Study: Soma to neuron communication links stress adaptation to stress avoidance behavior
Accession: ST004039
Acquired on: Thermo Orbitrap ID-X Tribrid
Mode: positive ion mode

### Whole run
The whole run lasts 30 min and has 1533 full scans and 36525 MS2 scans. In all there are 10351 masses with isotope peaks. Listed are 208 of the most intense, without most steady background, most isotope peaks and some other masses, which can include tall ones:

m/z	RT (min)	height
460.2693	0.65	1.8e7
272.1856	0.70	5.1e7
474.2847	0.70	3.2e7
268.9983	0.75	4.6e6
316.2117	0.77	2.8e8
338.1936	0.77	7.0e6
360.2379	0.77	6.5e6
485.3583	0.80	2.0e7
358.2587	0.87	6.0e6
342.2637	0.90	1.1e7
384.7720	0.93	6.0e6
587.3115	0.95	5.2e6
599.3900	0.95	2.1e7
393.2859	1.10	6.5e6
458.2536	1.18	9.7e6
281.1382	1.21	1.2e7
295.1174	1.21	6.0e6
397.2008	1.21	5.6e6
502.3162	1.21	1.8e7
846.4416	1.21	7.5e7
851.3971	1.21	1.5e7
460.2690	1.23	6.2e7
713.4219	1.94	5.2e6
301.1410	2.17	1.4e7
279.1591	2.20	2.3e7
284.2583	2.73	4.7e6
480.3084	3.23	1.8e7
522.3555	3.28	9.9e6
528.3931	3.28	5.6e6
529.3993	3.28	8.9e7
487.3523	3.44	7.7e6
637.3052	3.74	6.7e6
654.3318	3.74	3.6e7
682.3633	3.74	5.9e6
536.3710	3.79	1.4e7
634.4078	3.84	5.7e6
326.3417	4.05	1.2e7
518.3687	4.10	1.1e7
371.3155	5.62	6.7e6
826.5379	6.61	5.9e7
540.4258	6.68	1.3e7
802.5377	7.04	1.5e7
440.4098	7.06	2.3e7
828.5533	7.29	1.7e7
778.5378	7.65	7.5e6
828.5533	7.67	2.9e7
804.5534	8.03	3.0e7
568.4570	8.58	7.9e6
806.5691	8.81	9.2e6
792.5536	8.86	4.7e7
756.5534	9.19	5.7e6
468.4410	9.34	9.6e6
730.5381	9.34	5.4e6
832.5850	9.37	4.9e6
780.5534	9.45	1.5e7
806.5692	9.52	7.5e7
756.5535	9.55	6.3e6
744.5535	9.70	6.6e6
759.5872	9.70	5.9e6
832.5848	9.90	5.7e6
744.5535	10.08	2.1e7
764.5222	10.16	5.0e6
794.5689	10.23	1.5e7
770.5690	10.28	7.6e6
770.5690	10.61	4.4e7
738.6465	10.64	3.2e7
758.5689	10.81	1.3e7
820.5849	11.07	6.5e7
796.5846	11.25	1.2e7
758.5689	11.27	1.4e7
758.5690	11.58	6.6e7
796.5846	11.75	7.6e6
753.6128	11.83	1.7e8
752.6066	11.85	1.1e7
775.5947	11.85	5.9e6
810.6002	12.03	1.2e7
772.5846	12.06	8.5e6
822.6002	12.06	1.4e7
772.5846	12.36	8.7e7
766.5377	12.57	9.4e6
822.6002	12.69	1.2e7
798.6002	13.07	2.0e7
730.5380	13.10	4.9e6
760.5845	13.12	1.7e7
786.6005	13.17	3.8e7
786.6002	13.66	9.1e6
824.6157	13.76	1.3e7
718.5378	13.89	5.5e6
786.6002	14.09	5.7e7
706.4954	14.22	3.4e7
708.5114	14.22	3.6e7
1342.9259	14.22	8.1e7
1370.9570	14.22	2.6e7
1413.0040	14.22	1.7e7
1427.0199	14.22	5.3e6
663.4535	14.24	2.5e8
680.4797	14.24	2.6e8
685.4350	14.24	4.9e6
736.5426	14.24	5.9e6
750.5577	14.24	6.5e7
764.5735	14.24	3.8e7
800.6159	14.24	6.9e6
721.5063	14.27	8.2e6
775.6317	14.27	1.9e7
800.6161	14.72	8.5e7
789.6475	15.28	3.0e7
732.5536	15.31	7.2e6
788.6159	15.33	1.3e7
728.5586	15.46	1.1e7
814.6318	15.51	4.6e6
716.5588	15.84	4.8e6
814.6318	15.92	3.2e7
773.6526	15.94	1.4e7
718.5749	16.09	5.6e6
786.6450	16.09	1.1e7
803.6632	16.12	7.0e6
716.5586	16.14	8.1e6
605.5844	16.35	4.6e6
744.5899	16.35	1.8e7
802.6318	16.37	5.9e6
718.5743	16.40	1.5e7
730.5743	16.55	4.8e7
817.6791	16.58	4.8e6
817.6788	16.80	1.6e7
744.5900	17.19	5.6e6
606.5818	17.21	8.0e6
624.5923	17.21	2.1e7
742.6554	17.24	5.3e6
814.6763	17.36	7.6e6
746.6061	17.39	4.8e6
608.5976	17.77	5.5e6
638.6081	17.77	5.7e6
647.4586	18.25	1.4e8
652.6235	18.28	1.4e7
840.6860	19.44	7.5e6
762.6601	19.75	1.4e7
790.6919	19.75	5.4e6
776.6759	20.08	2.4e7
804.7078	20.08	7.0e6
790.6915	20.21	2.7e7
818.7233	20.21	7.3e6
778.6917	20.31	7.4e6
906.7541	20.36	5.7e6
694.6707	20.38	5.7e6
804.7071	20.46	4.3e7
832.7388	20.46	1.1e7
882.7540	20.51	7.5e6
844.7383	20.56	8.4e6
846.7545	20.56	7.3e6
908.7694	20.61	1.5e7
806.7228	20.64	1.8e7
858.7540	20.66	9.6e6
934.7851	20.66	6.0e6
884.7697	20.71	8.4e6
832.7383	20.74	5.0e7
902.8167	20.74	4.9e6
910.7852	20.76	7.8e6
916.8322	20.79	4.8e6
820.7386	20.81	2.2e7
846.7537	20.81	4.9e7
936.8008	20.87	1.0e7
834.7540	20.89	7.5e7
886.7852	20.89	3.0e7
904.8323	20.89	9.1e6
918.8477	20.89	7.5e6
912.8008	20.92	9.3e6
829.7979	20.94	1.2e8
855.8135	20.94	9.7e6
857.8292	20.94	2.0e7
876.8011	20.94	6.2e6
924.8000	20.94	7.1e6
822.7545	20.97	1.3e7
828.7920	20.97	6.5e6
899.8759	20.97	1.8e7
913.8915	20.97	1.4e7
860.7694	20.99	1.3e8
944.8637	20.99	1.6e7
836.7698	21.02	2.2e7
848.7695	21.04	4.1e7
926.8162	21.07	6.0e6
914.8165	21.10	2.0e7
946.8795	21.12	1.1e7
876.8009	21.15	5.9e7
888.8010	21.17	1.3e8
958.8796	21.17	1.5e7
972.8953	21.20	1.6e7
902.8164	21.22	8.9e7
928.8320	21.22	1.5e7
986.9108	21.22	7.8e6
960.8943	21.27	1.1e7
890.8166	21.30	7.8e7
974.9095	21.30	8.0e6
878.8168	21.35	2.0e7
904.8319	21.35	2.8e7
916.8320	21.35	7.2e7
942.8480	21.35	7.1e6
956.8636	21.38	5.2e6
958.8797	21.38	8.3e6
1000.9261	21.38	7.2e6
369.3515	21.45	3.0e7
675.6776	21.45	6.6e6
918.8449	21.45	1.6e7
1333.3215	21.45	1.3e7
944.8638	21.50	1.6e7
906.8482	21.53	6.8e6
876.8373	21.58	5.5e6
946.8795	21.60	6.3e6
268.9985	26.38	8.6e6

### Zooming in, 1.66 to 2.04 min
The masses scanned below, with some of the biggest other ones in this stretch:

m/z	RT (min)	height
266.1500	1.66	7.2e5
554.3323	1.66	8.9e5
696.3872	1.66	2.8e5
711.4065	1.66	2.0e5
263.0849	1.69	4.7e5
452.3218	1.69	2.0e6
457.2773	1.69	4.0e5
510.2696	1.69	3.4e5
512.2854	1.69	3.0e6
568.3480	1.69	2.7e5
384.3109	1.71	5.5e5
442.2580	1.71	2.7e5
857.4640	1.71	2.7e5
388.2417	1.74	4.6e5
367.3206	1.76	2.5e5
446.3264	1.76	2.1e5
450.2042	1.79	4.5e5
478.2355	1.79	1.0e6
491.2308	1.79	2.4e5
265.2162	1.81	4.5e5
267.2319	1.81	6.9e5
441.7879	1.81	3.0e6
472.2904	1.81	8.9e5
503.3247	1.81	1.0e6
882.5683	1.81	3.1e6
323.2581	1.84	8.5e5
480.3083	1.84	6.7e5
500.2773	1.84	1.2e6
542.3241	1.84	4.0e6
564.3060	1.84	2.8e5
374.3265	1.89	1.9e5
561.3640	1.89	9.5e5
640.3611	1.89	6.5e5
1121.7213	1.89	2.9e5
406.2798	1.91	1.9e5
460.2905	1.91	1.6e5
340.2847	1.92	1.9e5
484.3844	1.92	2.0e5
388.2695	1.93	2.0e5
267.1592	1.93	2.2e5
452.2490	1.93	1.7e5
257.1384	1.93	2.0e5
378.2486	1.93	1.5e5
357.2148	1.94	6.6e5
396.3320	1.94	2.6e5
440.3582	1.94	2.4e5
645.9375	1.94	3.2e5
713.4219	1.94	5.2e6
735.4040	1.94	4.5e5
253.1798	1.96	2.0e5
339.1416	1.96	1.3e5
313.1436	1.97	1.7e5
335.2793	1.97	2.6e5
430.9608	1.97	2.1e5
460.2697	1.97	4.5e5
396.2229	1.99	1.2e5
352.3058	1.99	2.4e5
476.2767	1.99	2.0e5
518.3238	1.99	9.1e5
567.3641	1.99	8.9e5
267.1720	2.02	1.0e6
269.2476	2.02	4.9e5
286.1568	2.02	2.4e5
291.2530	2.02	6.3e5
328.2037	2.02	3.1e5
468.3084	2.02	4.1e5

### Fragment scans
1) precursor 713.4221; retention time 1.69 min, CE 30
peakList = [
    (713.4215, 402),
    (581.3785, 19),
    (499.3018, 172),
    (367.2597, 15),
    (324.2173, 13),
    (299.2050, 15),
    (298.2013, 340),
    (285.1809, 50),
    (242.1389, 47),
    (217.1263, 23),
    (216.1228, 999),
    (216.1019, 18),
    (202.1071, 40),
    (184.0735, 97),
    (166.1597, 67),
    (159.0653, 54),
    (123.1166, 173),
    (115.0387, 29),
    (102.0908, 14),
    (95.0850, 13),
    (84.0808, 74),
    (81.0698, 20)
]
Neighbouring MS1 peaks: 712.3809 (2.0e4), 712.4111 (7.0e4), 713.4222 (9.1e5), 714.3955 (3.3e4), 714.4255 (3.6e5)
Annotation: Small ions: 159.0653 C7H11O4+, 123.1166 C9H15+, 84.0808 C5H10N+.

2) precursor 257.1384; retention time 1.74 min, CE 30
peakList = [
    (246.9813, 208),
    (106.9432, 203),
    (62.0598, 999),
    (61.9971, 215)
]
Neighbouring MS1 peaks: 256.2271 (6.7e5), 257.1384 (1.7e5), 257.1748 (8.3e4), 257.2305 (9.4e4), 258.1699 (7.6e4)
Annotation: Composition C13H21O5+; not identified further. Another ion of the same compound would help confirm this. Much of the strong signal is not assigned to this ion. The spectrum may be mixed.

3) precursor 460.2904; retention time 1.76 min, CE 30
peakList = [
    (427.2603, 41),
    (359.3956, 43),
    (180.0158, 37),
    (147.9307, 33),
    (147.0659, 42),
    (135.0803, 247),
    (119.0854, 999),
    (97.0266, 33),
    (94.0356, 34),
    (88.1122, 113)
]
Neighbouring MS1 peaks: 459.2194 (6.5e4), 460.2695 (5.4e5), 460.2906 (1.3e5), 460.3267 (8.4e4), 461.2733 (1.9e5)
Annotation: Small ions: 135.0803 C9H11O+, 119.0854 C9H11+, 88.1122 C5H14N+. The spectrum may be mixed.

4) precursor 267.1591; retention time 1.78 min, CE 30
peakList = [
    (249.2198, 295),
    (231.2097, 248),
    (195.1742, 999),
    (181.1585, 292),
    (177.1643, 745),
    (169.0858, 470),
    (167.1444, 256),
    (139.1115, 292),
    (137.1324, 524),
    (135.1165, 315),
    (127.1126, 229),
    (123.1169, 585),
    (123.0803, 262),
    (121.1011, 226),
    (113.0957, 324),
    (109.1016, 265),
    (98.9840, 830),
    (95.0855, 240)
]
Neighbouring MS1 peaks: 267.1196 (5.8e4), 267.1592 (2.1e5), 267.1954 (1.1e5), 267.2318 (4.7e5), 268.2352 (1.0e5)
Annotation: Composition C15H23O4+; not identified further. (p = 0.99).
Peak assignments:
195.1742 = C13H23O+ (C2O3 lost)
181.1585 = C12H21O+ (C3H2O3 lost)
177.1643 = C13H21+ (C2H2O4 lost)
169.0858 = C9H13O3+ (C6H10O lost)
139.1115 = C9H15O+ (C6H8O3 lost)
137.1324 = C10H17+ (C5H6O4 lost)
135.1165 = C10H15+ (C5H8O4 lost)
123.1169 = C9H15+ (C6H8O4 lost)
123.0803 = C8H11O+ (C7H12O3 lost)
121.1011 = C9H13+ (C6H10O4 lost)
113.0957 = C7H13O+ (C8H10O3 lost)
109.1016 = C8H13+ (C7H10O4 lost)
95.0855 = C7H11+ (C8H12O4 lost)

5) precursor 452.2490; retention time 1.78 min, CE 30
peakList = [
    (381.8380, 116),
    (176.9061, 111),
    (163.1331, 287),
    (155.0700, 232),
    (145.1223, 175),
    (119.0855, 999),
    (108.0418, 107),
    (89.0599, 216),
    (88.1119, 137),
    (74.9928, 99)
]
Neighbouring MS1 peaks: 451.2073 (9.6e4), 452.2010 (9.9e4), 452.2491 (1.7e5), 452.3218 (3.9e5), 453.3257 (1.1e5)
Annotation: Best ion formula, uncertain: C20H38NO10+. (p = 0.55) The spectrum may be mixed.
Peak assignments:
163.1331 = C8H19O3+
155.0700 = C8H11O3+
145.1223 = C8H17O2+
119.0855 = C9H11+
89.0599 = C4H9O2+

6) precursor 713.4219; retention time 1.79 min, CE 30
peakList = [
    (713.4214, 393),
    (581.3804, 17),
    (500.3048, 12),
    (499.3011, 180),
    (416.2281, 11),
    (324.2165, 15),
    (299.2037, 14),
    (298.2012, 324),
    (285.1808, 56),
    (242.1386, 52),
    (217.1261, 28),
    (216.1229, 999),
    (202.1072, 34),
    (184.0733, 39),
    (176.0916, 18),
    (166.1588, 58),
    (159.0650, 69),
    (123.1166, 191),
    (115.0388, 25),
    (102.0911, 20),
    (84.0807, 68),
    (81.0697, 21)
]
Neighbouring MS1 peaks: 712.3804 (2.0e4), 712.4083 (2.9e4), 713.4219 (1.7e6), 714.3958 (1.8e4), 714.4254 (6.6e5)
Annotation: Best ion formula, uncertain: C36H61N2O12+. (p = 0.67).
Peak assignments:
713.4214 = precursor
499.3011 = C25H43N2O8+
298.2012 = C16H28NO4+
285.1808 = C14H25N2O4+
242.1386 = C12H20NO4+
216.1229 = C10H18NO4+
166.1588 = C11H20N+
159.0650 = C7H11O4+
123.1166 = C9H15+
84.0807 = C5H10N+

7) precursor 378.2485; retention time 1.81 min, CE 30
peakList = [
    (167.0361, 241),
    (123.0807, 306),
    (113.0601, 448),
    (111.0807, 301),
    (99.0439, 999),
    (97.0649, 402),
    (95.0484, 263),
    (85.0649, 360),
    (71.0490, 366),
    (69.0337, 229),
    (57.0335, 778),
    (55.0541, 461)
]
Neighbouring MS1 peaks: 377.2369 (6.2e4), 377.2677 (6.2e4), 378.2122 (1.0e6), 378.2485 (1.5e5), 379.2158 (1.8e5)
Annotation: Ion C18H36NO7+, likely [M+NH4]+ of C18H32O7; structure open. (p = 0.71) The spectrum may be mixed.
Peak assignments:
123.0807 = C8H11O+
113.0601 = C6H9O2+
111.0807 = C7H11O+
99.0439 = C5H7O2+
97.0649 = C6H9O+
95.0484 = C6H7O+
85.0649 = C5H9O+
71.0490 = C4H7O+
69.0337 = C4H5O+
57.0335 = C3H5O+
55.0541 = C4H7+

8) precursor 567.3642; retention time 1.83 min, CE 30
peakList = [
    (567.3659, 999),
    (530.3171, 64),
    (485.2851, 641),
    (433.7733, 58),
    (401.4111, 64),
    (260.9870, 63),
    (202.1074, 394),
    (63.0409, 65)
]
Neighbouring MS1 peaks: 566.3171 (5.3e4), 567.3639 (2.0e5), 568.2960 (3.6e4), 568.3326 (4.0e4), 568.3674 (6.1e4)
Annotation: Ion C30H51N2O8+, likely [M+H]+ of C30H50N2O8; structure open. (p = 0.71).
Peak assignments:
567.3659 = precursor
485.2851 = C24H41N2O8+ (C6H10 lost)
202.1074 = C9H16NO4+

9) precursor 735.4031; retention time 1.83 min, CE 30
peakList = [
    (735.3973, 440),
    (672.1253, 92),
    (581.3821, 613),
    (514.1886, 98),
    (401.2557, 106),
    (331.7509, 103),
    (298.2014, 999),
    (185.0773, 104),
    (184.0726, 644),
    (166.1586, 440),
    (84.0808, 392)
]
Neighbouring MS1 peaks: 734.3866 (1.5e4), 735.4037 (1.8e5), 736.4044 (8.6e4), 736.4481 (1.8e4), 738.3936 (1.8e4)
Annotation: Small ions: 166.1586 C11H20N+, 84.0808 C5H10N+.

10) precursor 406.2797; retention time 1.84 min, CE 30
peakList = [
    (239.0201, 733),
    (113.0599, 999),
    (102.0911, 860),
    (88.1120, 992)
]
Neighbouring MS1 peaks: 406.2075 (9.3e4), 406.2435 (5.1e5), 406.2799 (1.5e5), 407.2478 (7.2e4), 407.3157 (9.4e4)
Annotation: Best ion formula, uncertain: C20H40NO7+. Another ion of the same compound would help confirm this. (p = 0.60) The spectrum may be mixed.
Peak assignments:
113.0599 = C6H9O2+
102.0911 = C5H12NO+
88.1120 = C5H14N+

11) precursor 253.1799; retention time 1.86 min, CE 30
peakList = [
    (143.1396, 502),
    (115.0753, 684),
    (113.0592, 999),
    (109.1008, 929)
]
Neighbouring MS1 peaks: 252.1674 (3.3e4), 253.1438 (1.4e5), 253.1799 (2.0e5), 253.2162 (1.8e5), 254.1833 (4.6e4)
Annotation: Composition C15H25O3+; not identified further. (p = 0.98).
Peak assignments:
115.0753 = C6H11O2+ (C9H14O lost)
113.0592 = C6H9O2+ (C9H16O lost)
109.1008 = C8H13+ (C7H12O3 lost)

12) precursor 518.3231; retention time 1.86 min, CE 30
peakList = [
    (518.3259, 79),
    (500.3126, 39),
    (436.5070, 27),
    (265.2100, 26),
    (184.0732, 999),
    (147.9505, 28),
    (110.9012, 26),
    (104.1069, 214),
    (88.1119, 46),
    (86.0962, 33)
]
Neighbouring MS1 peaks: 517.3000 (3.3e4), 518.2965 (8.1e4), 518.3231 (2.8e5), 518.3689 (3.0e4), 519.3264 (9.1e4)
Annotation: Level 3: LPC 18:3 | C26H48NO7P | [M+H]+. Double-bond position and branching are not determined.
Peak assignments:
518.3259 = precursor
184.0732 = C5H15NO4P+
104.1069 = C5H14NO+
88.1119 = C5H14N+

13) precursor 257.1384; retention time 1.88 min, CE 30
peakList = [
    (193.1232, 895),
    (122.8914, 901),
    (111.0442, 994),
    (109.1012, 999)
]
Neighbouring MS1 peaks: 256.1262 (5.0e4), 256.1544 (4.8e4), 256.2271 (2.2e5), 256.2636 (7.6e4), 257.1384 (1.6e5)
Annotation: Composition C13H21O5+; not identified further. Another ion of the same compound would help confirm this. (p = 0.91).
Peak assignments:
111.0442 = C6H7O2+ (C7H14O3 lost)
109.1012 = C8H13+ (C5H8O5 lost)

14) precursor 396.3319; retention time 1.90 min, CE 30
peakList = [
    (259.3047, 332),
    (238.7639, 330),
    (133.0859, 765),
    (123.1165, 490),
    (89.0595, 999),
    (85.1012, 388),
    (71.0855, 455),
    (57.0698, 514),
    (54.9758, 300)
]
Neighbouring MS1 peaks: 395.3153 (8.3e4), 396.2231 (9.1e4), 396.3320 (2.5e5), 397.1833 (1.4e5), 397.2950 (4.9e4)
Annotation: Ion C20H46NO6+, likely [M+NH4]+ of C20H42O6; structure open. (p = 0.92). Likely class: Organooxygen compounds.
Ranked candidates for C20H42O6 [M+NH4]+:
2-[2-[2-[2-(2-decoxyethoxy)ethoxy]ethoxy]ethoxy]ethanol, CCCCCCCCCCOCCOCCOCCOCCOCCO, p=0.49
CCCCCCC(C)CCOCCOCCOCCOCCOCCO, p=0.04
CCCCC(C)CCCCOCCOCCOCCOCCOCCO, p=0.03
other, p=0.44
Peak assignments:
133.0859 = C6H13O3+
123.1165 = C9H15+
89.0595 = C4H9O2+
85.1012 = C6H13+
71.0855 = C5H11+
57.0698 = C4H9+

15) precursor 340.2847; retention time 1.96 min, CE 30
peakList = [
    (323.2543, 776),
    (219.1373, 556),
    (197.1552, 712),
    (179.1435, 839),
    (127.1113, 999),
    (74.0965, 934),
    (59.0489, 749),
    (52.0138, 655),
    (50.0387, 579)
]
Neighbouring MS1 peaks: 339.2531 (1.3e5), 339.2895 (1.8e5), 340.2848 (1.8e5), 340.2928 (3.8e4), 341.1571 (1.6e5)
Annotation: Composition C20H38NO3+; not identified further. (p = 0.96).
Ranked candidates for C20H34O3 [M+NH4]+:
CCCCCc1oc(CCCCCCCCC(=O)O)c(C)c1C, p=0.10
other, p=0.90
Peak assignments:
179.1435 = C12H19O+ (C8H19NO2 lost)
127.1113 = C8H15O+
74.0965 = C4H12N+
59.0489 = C3H7O+

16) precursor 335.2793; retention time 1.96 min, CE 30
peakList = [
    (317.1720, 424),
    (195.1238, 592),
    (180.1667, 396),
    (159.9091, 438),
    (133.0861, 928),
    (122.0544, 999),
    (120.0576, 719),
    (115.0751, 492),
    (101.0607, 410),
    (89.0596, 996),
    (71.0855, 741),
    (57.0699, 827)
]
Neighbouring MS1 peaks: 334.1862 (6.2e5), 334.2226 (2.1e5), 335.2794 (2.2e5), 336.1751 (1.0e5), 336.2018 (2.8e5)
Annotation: Composition C18H39O5+; not identified further. Another ion of the same compound would help confirm this. (p = 0.97) The spectrum may be mixed.
Peak assignments:
115.0751 = C6H11O2+
71.0855 = C5H11+
57.0699 = C4H9+

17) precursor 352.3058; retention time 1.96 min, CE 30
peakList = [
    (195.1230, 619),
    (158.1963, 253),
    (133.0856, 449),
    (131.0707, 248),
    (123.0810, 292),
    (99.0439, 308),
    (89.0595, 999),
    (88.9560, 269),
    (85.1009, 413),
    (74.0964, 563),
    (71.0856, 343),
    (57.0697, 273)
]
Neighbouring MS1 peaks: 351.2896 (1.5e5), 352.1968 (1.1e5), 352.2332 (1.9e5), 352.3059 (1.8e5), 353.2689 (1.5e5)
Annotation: Composition C18H42NO5+; not identified further. (p = 0.99). Likely class: Organooxygen compounds.
Peak assignments:
195.1230 = C8H19O5+ (C10H23N lost)
131.0707 = C6H11O3+
123.0810 = C8H11O+
99.0439 = C5H7O2+
85.1009 = C6H13+
71.0856 = C5H11+
57.0697 = C4H9+

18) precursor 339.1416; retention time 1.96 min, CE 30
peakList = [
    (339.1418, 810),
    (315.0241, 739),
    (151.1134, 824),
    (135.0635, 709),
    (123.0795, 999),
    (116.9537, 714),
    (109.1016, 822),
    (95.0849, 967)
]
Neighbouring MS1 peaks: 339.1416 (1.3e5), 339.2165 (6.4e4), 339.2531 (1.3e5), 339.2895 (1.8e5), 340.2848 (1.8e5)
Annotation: Best ion formula, uncertain: C15H24NaO7+. Another ion of the same compound would help confirm this. The spectrum may be mixed.

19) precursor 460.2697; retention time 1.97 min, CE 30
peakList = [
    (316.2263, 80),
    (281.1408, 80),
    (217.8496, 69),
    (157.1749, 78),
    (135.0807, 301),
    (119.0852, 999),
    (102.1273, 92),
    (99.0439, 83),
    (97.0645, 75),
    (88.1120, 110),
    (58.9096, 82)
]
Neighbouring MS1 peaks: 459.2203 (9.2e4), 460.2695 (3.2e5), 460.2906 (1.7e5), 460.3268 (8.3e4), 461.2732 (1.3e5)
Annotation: Best ion formula, uncertain: C26H38NO6+. A better scan would help confirm this. (p = 0.80) The spectrum may be mixed.
Peak assignments:
316.2263 = C20H30NO2+ (C6H8O4 lost)
135.0807 = C9H11O+
119.0852 = C9H11+
99.0439 = C5H7O2+
97.0645 = C6H9O+

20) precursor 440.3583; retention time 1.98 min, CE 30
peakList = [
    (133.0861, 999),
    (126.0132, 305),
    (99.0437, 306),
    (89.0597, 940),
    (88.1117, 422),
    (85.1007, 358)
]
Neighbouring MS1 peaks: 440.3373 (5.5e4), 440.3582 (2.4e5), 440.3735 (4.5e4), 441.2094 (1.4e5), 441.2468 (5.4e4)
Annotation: Best ion formula, uncertain: C22H50NO7+. (p = 0.72).
Peak assignments:
133.0861 = C6H13O3+
99.0437 = C5H7O2+
89.0597 = C4H9O2+
85.1007 = C6H13+

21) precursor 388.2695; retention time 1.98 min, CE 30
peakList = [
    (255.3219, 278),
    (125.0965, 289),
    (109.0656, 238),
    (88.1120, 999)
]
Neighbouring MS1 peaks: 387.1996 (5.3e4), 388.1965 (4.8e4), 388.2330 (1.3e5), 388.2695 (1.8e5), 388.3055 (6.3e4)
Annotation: Best ion formula, uncertain: C20H38NO6+. A better scan would help confirm this. (p = 0.71) The spectrum may be mixed.
Peak assignments:
125.0965 = C8H13O+
88.1120 = C5H14N+

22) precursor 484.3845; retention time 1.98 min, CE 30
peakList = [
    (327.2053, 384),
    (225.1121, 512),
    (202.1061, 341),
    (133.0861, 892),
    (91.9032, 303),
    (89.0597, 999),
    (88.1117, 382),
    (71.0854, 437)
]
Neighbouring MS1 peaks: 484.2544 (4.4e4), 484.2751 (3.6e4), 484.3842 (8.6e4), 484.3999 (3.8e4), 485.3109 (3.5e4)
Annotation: Composition C24H54NO8+; not identified further. (p = 0.97) Likely class: Organooxygen compounds. A better scan would help confirm this. The spectrum may be mixed.
Peak assignments:
225.1121 = C12H17O4+
202.1061 = C9H16NO4+
133.0861 = C6H13O3+
89.0597 = C4H9O2+
71.0854 = C5H11+

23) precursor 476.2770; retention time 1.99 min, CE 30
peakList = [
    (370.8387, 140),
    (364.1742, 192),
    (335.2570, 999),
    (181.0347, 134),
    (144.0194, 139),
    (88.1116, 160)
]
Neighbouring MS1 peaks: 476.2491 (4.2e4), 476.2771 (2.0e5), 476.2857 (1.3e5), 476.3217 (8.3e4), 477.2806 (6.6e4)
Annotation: Ion C23H43NO7P+, likely [M+H]+ of C23H42NO7P; structure open. (p = 0.75) The spectrum may be mixed.
Peak assignments:
335.2570 = C21H35O3+ (C2H8NO4P lost)
88.1116 = C5H14N+

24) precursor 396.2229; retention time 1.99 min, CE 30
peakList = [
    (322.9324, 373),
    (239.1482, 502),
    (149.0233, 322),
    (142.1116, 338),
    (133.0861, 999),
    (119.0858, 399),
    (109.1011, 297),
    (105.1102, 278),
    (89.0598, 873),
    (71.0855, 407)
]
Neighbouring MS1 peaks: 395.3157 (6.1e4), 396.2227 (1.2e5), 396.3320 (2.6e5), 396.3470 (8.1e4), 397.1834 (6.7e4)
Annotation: Composition C17H34NO9+; not identified further. Another ion of the same compound would help confirm this. (p = 0.93).
Peak assignments:
239.1482 = C10H23O6+ (C7H11NO3 lost)
149.0233 = C8H5O3+
133.0861 = C6H13O3+
119.0858 = C9H11+
109.1011 = C8H13+
89.0598 = C4H9O2+
71.0855 = C5H11+

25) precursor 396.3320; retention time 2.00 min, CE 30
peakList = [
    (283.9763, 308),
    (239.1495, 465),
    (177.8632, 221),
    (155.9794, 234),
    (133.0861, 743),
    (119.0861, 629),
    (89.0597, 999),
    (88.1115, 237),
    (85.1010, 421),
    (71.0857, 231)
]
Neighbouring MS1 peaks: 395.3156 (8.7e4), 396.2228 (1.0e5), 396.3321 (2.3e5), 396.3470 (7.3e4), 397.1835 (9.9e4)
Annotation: Composition C20H46NO6+; not identified further. (p = 0.98). Likely class: Organooxygen compounds.
Peak assignments:
239.1495 = C10H23O6+ (C10H23N lost)
133.0861 = C6H13O3+
119.0861 = C9H11+
89.0597 = C4H9O2+
85.1010 = C6H13+
71.0857 = C5H11+

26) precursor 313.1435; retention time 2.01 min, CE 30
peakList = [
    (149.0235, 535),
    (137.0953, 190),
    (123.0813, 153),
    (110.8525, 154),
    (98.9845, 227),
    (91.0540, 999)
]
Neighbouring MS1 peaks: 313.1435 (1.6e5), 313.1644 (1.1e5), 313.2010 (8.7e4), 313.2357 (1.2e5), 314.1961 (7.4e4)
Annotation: [M+H]+ of C19H20O4: Benzyl butyl phthalate, CCCCOC(=O)c1ccccc1C(=O)OCc1ccccc1, or an isomer much like it. (p = 0.90). Likely class: Benzene and substituted derivatives.
Peak assignments:
149.0235 = C8H5O3+ (C11H16O lost)
137.0953 = C9H13O+ (C10H8O3 lost)
123.0813 = C8H11O+ (C11H10O3 lost)
91.0540 = C7H7+

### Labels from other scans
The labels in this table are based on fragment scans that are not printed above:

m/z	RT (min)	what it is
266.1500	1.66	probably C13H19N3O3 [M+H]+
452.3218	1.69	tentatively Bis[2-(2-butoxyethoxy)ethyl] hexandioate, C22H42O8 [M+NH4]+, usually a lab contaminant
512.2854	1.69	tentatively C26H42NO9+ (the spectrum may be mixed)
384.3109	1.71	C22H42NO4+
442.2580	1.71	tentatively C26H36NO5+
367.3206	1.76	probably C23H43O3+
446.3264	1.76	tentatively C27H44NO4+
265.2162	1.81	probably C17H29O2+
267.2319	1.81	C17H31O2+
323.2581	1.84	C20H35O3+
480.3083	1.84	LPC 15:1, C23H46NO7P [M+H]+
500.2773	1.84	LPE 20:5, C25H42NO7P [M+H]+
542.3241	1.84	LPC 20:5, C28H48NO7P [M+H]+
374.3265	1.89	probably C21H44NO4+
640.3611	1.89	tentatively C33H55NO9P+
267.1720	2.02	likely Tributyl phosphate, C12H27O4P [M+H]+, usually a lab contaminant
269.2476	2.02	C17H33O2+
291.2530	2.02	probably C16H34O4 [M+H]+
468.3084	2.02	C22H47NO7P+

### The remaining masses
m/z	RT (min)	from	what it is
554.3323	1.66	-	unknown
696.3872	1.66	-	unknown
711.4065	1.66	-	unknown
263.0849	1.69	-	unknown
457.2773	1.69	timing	probably [M+Na]+ of the molecule that gives 452.3218 (tentatively Bis[2-(2-butoxyethoxy)ethyl] hexandioate), usually a lab contaminant
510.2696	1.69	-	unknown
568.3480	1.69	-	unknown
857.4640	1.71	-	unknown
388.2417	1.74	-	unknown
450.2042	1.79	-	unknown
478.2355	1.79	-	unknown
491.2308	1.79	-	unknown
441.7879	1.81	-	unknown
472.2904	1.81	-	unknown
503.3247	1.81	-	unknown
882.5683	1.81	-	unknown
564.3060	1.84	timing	probably [M+Na]+ of the molecule that gives 542.3241 (LPC 20:5)
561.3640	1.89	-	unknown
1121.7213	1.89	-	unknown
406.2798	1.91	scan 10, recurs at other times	tentatively C20H40NO7+ (the spectrum may be mixed) (perhaps background, or a peak's tail)
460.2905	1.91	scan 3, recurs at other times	unknown (perhaps background, or a peak's tail)
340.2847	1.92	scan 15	C20H38NO3+
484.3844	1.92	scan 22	probably C24H54NO8+ (the spectrum may be mixed)
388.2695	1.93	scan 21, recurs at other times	tentatively C20H38NO6+ (the spectrum may be mixed) (perhaps background, or a peak's tail)
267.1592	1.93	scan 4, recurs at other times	C15H23O4+ (perhaps background, or a peak's tail)
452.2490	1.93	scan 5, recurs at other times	tentatively C20H38NO10+ (the spectrum may be mixed) (perhaps background, or a peak's tail)
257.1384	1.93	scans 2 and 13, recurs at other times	probably C13H21O5+ (the spectrum may be mixed) (perhaps background, or a peak's tail)
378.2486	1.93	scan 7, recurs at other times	probably C18H32O7 [M+NH4]+ (the spectrum may be mixed) (perhaps background, or a peak's tail)
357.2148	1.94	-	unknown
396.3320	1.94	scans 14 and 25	probably C20H42O6 [M+NH4]+
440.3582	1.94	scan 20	tentatively C22H50NO7+
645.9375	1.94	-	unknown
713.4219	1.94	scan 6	tentatively C36H61N2O12+
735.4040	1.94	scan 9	unknown
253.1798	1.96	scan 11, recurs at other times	C15H25O3+ (perhaps background, or a peak's tail)
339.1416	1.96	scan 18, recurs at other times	tentatively C15H24NaO7+ (the spectrum may be mixed) (perhaps background, or a peak's tail)
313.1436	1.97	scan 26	Benzyl butyl phthalate or an isomer, C19H20O4 [M+H]+, usually a lab contaminant
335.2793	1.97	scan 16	probably C18H39O5+ (the spectrum may be mixed)
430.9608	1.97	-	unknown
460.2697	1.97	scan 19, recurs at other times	tentatively C26H38NO6+ (the spectrum may be mixed) (perhaps background, or a peak's tail)
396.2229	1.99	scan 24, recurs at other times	probably C17H34NO9+ (perhaps background, or a peak's tail)
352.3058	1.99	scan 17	C18H42NO5+
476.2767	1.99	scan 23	probably C23H42NO7P [M+H]+ (the spectrum may be mixed)
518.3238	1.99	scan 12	LPC 18:3, C26H48NO7P [M+H]+
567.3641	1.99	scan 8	probably C30H50N2O8 [M+H]+
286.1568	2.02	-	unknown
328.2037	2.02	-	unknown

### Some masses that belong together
- At 1.69 min, 2 masses probably come from one molecule, tentatively Bis[2-(2-butoxyethoxy)ethyl] hexandioate (C22H42O8), usually a lab contaminant: 452.3218 [M+NH4]+ and 457.2773 [M+Na]+.
- At 1.84 min, 2 masses probably come from one molecule, LPC 20:5 (C28H48NO7P): 542.3241 [M+H]+ and 564.3060 [M+Na]+.